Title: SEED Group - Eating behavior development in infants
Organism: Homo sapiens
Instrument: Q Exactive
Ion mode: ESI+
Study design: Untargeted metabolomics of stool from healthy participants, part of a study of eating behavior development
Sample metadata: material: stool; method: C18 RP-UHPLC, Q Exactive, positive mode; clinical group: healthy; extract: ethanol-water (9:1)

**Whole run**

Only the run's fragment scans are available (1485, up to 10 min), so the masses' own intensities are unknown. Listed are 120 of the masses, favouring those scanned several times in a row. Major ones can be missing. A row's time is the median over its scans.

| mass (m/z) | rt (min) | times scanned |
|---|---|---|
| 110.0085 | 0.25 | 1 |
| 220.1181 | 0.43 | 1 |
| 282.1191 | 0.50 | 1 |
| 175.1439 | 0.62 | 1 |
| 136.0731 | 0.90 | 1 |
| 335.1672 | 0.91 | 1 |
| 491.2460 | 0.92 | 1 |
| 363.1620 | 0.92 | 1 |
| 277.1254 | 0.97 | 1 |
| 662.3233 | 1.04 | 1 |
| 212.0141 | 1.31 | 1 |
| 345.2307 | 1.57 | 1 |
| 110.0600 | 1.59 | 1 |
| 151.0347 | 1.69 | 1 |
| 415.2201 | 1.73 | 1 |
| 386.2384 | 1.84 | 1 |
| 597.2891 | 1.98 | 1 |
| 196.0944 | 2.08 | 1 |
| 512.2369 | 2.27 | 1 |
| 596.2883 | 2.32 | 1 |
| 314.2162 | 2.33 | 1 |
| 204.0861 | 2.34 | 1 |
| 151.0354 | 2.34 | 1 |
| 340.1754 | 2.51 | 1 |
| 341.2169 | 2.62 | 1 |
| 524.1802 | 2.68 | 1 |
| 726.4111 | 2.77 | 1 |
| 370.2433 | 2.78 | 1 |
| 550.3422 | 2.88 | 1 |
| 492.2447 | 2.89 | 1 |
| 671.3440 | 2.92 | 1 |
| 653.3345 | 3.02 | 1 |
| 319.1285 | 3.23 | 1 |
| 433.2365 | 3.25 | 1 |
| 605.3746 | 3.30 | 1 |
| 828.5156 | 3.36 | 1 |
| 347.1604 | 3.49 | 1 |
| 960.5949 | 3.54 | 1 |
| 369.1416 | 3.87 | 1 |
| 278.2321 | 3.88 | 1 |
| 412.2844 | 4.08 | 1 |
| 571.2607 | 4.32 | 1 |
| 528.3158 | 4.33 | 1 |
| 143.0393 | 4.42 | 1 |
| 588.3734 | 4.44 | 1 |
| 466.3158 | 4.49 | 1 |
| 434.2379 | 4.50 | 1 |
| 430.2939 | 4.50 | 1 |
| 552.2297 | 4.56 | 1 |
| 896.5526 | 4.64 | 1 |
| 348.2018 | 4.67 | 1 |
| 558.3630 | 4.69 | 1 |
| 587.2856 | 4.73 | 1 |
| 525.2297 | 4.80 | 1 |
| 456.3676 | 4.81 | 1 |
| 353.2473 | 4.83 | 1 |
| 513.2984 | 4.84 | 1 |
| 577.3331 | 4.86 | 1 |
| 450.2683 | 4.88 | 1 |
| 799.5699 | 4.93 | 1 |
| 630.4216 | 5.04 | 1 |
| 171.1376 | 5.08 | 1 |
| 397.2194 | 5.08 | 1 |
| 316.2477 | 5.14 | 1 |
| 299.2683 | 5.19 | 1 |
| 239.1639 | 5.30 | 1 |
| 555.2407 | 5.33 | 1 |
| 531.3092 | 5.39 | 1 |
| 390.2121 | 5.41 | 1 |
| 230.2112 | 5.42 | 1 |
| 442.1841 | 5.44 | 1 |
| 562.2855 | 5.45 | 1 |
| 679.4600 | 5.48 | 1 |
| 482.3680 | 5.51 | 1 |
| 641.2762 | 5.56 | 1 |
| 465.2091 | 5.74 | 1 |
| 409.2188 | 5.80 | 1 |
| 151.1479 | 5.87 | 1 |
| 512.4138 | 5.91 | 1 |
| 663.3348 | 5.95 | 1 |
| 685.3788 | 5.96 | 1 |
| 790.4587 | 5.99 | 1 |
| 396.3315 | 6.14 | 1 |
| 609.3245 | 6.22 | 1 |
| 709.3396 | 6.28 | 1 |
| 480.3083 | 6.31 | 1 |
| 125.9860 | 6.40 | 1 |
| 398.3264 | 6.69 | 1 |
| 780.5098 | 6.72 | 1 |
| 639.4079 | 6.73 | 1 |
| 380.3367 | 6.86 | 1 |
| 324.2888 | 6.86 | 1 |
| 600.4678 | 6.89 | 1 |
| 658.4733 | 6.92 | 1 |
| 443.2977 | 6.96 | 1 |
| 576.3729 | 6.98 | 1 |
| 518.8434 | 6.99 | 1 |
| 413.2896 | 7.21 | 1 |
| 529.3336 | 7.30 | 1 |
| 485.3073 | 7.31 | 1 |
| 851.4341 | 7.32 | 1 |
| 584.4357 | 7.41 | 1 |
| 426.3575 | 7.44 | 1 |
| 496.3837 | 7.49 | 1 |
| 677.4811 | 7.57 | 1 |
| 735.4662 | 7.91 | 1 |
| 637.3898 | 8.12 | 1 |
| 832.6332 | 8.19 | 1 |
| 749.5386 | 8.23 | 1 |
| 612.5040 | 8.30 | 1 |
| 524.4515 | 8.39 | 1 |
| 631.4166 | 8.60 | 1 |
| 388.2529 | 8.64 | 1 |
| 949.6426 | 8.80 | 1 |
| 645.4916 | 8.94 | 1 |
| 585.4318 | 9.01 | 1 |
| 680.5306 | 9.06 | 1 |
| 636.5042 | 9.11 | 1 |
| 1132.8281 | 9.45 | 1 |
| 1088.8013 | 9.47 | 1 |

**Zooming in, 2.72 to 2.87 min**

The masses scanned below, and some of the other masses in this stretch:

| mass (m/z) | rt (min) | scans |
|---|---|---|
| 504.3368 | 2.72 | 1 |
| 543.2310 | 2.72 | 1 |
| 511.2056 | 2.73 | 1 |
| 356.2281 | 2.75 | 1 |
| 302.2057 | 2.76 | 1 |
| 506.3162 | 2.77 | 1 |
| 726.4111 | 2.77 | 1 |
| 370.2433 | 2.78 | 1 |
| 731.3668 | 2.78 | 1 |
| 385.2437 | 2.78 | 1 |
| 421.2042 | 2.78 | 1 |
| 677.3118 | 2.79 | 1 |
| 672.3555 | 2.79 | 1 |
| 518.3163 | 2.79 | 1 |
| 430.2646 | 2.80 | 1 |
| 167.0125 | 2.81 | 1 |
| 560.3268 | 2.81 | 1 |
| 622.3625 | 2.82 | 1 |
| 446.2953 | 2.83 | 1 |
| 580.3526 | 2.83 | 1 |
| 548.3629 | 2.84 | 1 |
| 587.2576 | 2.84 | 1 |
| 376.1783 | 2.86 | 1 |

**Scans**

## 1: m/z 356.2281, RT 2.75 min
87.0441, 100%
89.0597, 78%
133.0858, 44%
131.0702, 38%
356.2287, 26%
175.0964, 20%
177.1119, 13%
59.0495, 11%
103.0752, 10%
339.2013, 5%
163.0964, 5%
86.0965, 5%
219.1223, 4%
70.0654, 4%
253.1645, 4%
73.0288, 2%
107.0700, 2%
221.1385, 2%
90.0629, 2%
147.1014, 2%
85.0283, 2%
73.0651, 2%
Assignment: C15H34NO8+; most likely C15H30O8 as [M+NH4]+. No structure assigned.
Possible structures for C15H30O8 [M+NH4]+ (probability):
0.40 COCCOCCOCCOCCOCCOCCC(=O)OC
0.04 COCCOCCOCCOCCOCCOCCOCC=O
0.56 other
Peak assignments:
59.0495 C3H7O+
87.0441 C4H7O2+
89.0597 C4H9O2+
103.0752 C5H11O2+
131.0702 C6H11O3+
163.0964 C7H15O4+
175.0964 C8H15O4+
177.1119 C8H17O4+
339.2013 C15H31O8+
356.2287 C15H34NO8+ (precursor)

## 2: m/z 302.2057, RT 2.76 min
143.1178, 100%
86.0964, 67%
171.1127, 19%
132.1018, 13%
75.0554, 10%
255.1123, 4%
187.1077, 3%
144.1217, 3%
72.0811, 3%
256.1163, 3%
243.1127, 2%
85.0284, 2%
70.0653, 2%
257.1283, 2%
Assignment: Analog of ValylIsoleucine (CCC(C)C(NC(=O)C(N)C(C)C)C(=O)O); mass difference +71.0371, +C3H5NO. So [M+H]+ of C14H27N3O4. The link is tentative.
Peak assignments:
70.0653 C4H8N+
72.0811 C4H10N+
86.0964 C5H12N+
132.1018 C6H14NO2+
143.1178 C7H15N2O+
187.1077 C8H15N2O3+

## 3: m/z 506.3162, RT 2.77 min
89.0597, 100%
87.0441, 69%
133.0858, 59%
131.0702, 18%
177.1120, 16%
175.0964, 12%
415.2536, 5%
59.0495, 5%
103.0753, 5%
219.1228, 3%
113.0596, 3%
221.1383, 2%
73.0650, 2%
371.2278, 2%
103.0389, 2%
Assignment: C21H48NO12+; most likely C21H44O12 as [M+NH4]+. No structure assigned. Class: Organooxygen compounds.
Peak assignments:
59.0495 C3H7O+
87.0441 C4H7O2+
89.0597 C4H9O2+
103.0753 C5H11O2+
131.0702 C6H11O3+
175.0964 C8H15O4+
177.1120 C8H17O4+
415.2536 C18H39O10+

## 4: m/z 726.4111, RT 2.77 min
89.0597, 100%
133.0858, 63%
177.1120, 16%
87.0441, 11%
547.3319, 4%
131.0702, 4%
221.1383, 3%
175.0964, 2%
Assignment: C30H64NO18+; most likely C30H60O18 as [M+NH4]+. No structure assigned. Class: Organooxygen compounds.
Possible structures for C30H60O18 [M+NH4]+ (probability):
0.18 OCCOCCOCCOCCOCCOCCOCCOCCOCCOCCOCCOCCOC1OC(CO)C(O)C(O)C1O (in silico)
0.82 other
Peak assignments:
87.0441 C4H7O2+
89.0597 C4H9O2+
177.1120 C8H17O4+
547.3319 C24H51O13+

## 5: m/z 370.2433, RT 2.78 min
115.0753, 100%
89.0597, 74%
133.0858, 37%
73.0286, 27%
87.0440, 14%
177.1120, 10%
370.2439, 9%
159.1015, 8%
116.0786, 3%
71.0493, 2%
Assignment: C16H36NO8+; most likely C16H32O8 as [M+NH4]+. No structure assigned.
Peak assignments:
73.0286 C3H5O2+
87.0440 C4H7O2+
89.0597 C4H9O2+
115.0753 C6H11O2+
159.1015 C8H15O3+
177.1120 C8H17O4+
370.2439 C16H36NO8+ (precursor)

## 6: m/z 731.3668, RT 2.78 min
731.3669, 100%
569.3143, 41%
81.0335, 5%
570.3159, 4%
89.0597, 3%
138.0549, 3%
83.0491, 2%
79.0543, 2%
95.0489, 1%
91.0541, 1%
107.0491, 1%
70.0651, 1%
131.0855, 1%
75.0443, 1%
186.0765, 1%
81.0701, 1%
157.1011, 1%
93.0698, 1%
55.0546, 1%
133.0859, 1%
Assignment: Appears at about the same time as scan 4, and the two masses fit one molecule, C30H60O18, as [M+NH4]+ there and [M+Na]+ here. That would make the ion C30H60NaO18+.
Possible structures for C30H60O18 [M+Na]+ (probability):
0.10 OCCOCCOCCOCCOCCOCCOCCOCCOCCOCCOCCOCCOC1OC(CO)C(O)C(O)C1O (in silico)
0.90 other
Peak assignments:
79.0543 C6H7+
81.0335 C5H5O+
83.0491 C5H7O+
89.0597 C4H9O2+
569.3143 C24H50NaO13+
731.3669 C30H60NaO18+ (precursor)

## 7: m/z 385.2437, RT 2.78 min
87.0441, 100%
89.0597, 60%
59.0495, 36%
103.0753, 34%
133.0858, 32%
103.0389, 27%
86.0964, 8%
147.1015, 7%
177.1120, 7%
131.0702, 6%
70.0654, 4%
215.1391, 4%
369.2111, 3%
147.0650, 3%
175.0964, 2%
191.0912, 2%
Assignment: C17H37O9+; most likely C17H36O9 as [M+H]+. No structure assigned. Class: Organooxygen compounds.
Possible structures for C17H36O9 [M+H]+ (probability):
0.49 COCCOCCOCCOCCOCCOCCOCCOCCO
0.51 other
Peak assignments:
59.0495 C3H7O+
87.0441 C4H7O2+
89.0597 C4H9O2+
103.0389 C4H7O3+
103.0753 C5H11O2+
131.0702 C6H11O3+
147.1015 C7H15O3+
177.1120 C8H17O4+

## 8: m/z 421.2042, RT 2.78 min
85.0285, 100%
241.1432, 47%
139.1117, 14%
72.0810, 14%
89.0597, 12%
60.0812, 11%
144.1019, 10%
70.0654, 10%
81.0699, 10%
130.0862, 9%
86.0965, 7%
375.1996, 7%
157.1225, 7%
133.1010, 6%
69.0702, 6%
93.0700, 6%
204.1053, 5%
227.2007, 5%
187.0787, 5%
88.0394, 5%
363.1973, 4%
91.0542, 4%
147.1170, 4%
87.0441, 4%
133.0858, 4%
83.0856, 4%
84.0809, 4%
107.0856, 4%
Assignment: Low-mass fragments fit 157.1225 C9H17O2+, 144.1019 C7H14NO2+, 139.1117 C9H15O+, 130.0862 C6H12NO2+, 93.0700 C7H9+, 89.0597 C4H9O2+, 86.0965 C5H12N+, 85.0285 C4H5O2+, 81.0699 C6H9+, 72.0810 C4H10N+, 70.0654 C4H8N+, 69.0702 C5H9+, 60.0812 C3H10N+. Commonly read as 85.0285 (the acylcarnitine marker), though other structures fit.

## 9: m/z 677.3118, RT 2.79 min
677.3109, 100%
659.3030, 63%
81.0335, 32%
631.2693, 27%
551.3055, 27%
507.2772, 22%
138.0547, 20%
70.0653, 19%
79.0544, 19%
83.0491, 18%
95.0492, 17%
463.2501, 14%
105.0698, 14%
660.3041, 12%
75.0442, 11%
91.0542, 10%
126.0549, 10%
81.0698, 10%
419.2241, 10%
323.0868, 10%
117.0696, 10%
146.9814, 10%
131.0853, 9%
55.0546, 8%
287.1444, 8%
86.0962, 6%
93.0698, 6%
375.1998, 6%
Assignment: Neutral losses: H2O to 659.3030, C2H6O to 631.2693. Low-mass fragments fit 138.0547 C7H8NO2+, 131.0853 C10H11+, 126.0549 C6H8NO2+, 117.0696 C9H9+, 105.0698 C8H9+, 95.0492 C6H7O+, 93.0698 C7H9+, 91.0542 C7H7+, 86.0962 C5H12N+, 83.0491 C5H7O+, 81.0698 C6H9+, 81.0335 C5H5O+, 79.0544 C6H7+, 75.0442 C3H7O2+, 70.0653 C4H8N+, 55.0546 C4H7+. Commonly read as 91.0542 (benzyl or tropylium), 70.0653 (proline immonium), though other structures fit. Tentative formulas, best first: C30H49N2O15+, score 0.42.

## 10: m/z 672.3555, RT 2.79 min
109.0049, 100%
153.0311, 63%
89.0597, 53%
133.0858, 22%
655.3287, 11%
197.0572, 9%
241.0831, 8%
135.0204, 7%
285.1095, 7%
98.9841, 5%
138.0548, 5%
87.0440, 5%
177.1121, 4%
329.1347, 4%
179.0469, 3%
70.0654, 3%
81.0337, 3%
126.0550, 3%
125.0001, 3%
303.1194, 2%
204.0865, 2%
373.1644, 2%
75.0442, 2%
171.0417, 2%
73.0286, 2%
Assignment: Neutral losses: NH3 to 655.3287. Low-mass fragments fit 138.0548 C7H8NO2+, 89.0597 C4H9O2+. Commonly read as 89.0597 (polyethylene glycol unit), though other structures fit. Tentative formulas, best first: C31H55NNaO13+, score 0.20.

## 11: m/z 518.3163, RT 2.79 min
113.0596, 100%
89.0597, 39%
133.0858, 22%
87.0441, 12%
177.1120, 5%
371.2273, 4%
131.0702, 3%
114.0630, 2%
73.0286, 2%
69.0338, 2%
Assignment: C22H48NO12+; most likely C22H44O12 as [M+NH4]+. No structure assigned.
Peak assignments:
87.0441 C4H7O2+
89.0597 C4H9O2+
113.0596 C6H9O2+
177.1120 C8H17O4+

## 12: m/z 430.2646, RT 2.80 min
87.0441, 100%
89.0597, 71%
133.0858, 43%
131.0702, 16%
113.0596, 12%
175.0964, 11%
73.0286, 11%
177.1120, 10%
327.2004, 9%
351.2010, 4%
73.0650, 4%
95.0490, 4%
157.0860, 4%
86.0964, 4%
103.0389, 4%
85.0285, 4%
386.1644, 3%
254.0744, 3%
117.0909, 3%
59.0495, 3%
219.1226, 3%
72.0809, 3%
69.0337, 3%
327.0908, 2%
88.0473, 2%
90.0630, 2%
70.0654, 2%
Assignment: C18H40NO10+; most likely C18H36O10 as [M+NH4]+. No structure assigned. Class: Organooxygen compounds.
Possible structures for C18H36O10 [M+NH4]+ (probability):
0.10 COC(=O)CCOCCOCCOCCOCCOCCOCCOCCO
0.06 O=C(O)CCCOCCOCCOCCOCCOCCOCCOCCO (in silico)
0.03 CC(=O)C(O)COCCOCCOCCOCCOCCOCCOCCO (in silico)
0.81 other
Peak assignments:
73.0286 C3H5O2+
87.0441 C4H7O2+
89.0597 C4H9O2+
113.0596 C6H9O2+
131.0702 C6H11O3+
175.0964 C8H15O4+
177.1120 C8H17O4+
327.2004 C14H31O8+
351.2010 C16H31O8+

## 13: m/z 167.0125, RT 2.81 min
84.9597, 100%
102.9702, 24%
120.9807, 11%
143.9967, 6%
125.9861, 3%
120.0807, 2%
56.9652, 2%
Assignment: Likely inorganic or metal-containing ion.

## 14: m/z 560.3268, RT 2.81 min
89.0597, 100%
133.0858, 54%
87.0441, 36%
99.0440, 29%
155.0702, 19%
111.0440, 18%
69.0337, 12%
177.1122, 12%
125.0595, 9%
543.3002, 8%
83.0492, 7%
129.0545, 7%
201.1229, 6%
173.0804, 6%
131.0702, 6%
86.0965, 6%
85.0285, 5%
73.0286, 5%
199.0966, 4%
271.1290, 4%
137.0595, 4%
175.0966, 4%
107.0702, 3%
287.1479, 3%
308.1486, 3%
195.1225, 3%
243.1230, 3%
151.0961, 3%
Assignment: C24H50NO13+; most likely C24H46O13 as [M+NH4]+. No structure assigned.
Peak assignments:
69.0337 C4H5O+
73.0286 C3H5O2+
83.0492 C5H7O+
85.0285 C4H5O2+
87.0441 C4H7O2+
89.0597 C4H9O2+
99.0440 C5H7O2+
111.0440 C6H7O2+
125.0595 C7H9O2+
129.0545 C6H9O3+
131.0702 C6H11O3+
155.0702 C8H11O3+
173.0804 C8H13O4+
177.1122 C8H17O4+
199.0966 C10H15O4+
543.3002 C24H47O13+

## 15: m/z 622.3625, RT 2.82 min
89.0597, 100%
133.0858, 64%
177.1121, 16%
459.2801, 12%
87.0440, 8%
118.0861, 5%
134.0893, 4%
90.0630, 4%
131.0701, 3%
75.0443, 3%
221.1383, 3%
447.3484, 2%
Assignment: C26H56NO15+; most likely C26H52O15 as [M+NH4]+. No structure assigned. Class: Organooxygen compounds.
Possible structures for C26H52O15 [M+NH4]+ (probability):
0.10 CC1OC(OCCOCCOCCOCCOCCOCCOCCOCCOCCOCCO)C(O)C(O)C1O (in silico)
0.03 OCCOCCOCCOCCOCCOCCOCCOCCOCCOCCOC1CC(O)C(O)C(CO)O1 (in silico)
0.87 other
Peak assignments:
87.0440 C4H7O2+
89.0597 C4H9O2+
177.1121 C8H17O4+
459.2801 C20H43O11+

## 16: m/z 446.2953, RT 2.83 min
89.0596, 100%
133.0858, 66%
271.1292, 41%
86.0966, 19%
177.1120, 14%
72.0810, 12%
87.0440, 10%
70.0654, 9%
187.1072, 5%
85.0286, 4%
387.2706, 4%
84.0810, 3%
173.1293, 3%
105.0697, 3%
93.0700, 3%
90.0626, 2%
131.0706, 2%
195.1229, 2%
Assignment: C19H44NO10+; most likely C19H40O10 as [M+NH4]+. No structure assigned. Class: Organooxygen compounds.
Peak assignments:
85.0286 C4H5O2+
87.0440 C4H7O2+
89.0596 C4H9O2+
177.1120 C8H17O4+

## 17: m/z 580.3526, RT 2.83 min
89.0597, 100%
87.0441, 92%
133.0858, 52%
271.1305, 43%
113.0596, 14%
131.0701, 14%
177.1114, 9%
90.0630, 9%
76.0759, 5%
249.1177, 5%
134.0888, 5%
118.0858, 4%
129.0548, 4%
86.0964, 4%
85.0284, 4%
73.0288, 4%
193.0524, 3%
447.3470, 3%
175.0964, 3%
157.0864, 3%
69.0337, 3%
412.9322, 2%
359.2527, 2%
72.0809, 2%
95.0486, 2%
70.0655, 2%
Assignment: C24H54NO14+; most likely C24H50O14 as [M+NH4]+. No structure assigned. Class: Organooxygen compounds.
Possible structures for C24H50O14 [M+NH4]+ (probability):
0.19 OCCOCCOCCOCCOCCOCCOOCCOCCOCCOCCOCCOCCO
0.05 OCCOCCOCCOCCOCCOCCOCCOCCOCCOCCOCCOCCOO
0.76 other
Peak assignments:
87.0441 C4H7O2+
89.0597 C4H9O2+
113.0596 C6H9O2+
129.0548 C6H9O3+
131.0701 C6H11O3+
177.1114 C8H17O4+

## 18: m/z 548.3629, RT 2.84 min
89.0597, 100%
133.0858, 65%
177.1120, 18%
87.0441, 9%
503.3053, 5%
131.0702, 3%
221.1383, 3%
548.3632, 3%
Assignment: C24H54NO12+; most likely C24H50O12 as [M+NH4]+. No structure assigned. Class: Organooxygen compounds.
Possible structures for C24H50O12 [M+NH4]+ (probability):
0.13 CCOCCOCCOCCOCCOCCOCCOCCOCCOCCOCCOCCO (in silico)
0.87 other
Peak assignments:
87.0441 C4H7O2+
89.0597 C4H9O2+
177.1120 C8H17O4+
503.3053 C22H47O12+
548.3632 C24H54NO12+ (precursor)

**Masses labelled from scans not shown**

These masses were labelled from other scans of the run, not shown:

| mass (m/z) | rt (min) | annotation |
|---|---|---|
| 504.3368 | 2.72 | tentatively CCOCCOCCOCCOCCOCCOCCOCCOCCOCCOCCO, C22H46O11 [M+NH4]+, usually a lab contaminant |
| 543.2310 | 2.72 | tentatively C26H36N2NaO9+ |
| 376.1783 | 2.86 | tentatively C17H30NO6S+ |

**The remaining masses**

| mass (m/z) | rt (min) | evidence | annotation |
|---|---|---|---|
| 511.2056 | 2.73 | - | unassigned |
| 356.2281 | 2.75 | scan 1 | probably C15H30O8 [M+NH4]+ |
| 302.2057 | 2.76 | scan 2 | probably C14H27N3O4 [M+H]+ |
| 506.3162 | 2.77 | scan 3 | probably C21H44O12 [M+NH4]+, in a PEG-type series, so probably a contaminant |
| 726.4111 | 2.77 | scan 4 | probably C30H60O18 [M+NH4]+ |
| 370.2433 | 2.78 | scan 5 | probably C16H32O8 [M+NH4]+ |
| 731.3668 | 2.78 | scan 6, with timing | probably [M+Na]+ of the molecule that gives 726.4111 (C30H60O18) |
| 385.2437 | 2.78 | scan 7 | probably C17H36O9 [M+H]+ |
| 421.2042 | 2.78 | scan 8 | unassigned |
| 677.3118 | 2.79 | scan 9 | unassigned |
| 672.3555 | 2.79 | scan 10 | unassigned |
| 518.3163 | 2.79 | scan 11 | probably C22H44O12 [M+NH4]+ |
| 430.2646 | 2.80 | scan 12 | probably C18H36O10 [M+NH4]+ |
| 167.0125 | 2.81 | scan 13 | probably an inorganic or metal-containing ion |
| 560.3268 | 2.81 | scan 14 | probably C24H46O13 [M+NH4]+ |
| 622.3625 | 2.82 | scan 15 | probably C26H52O15 [M+NH4]+ |
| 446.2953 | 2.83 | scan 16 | probably C19H40O10 [M+NH4]+, in a PEG-type series, so probably a contaminant |
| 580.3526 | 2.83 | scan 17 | probably C24H50O14 [M+NH4]+ |
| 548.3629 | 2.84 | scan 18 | probably C24H50O12 [M+NH4]+, in a PEG-type series, so probably a contaminant |
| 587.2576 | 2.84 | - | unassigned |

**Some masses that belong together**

- At 2.77 min, 2 masses probably come from one molecule, C30H60O18: 726.4111 [M+NH4]+ and 731.3668 [M+Na]+.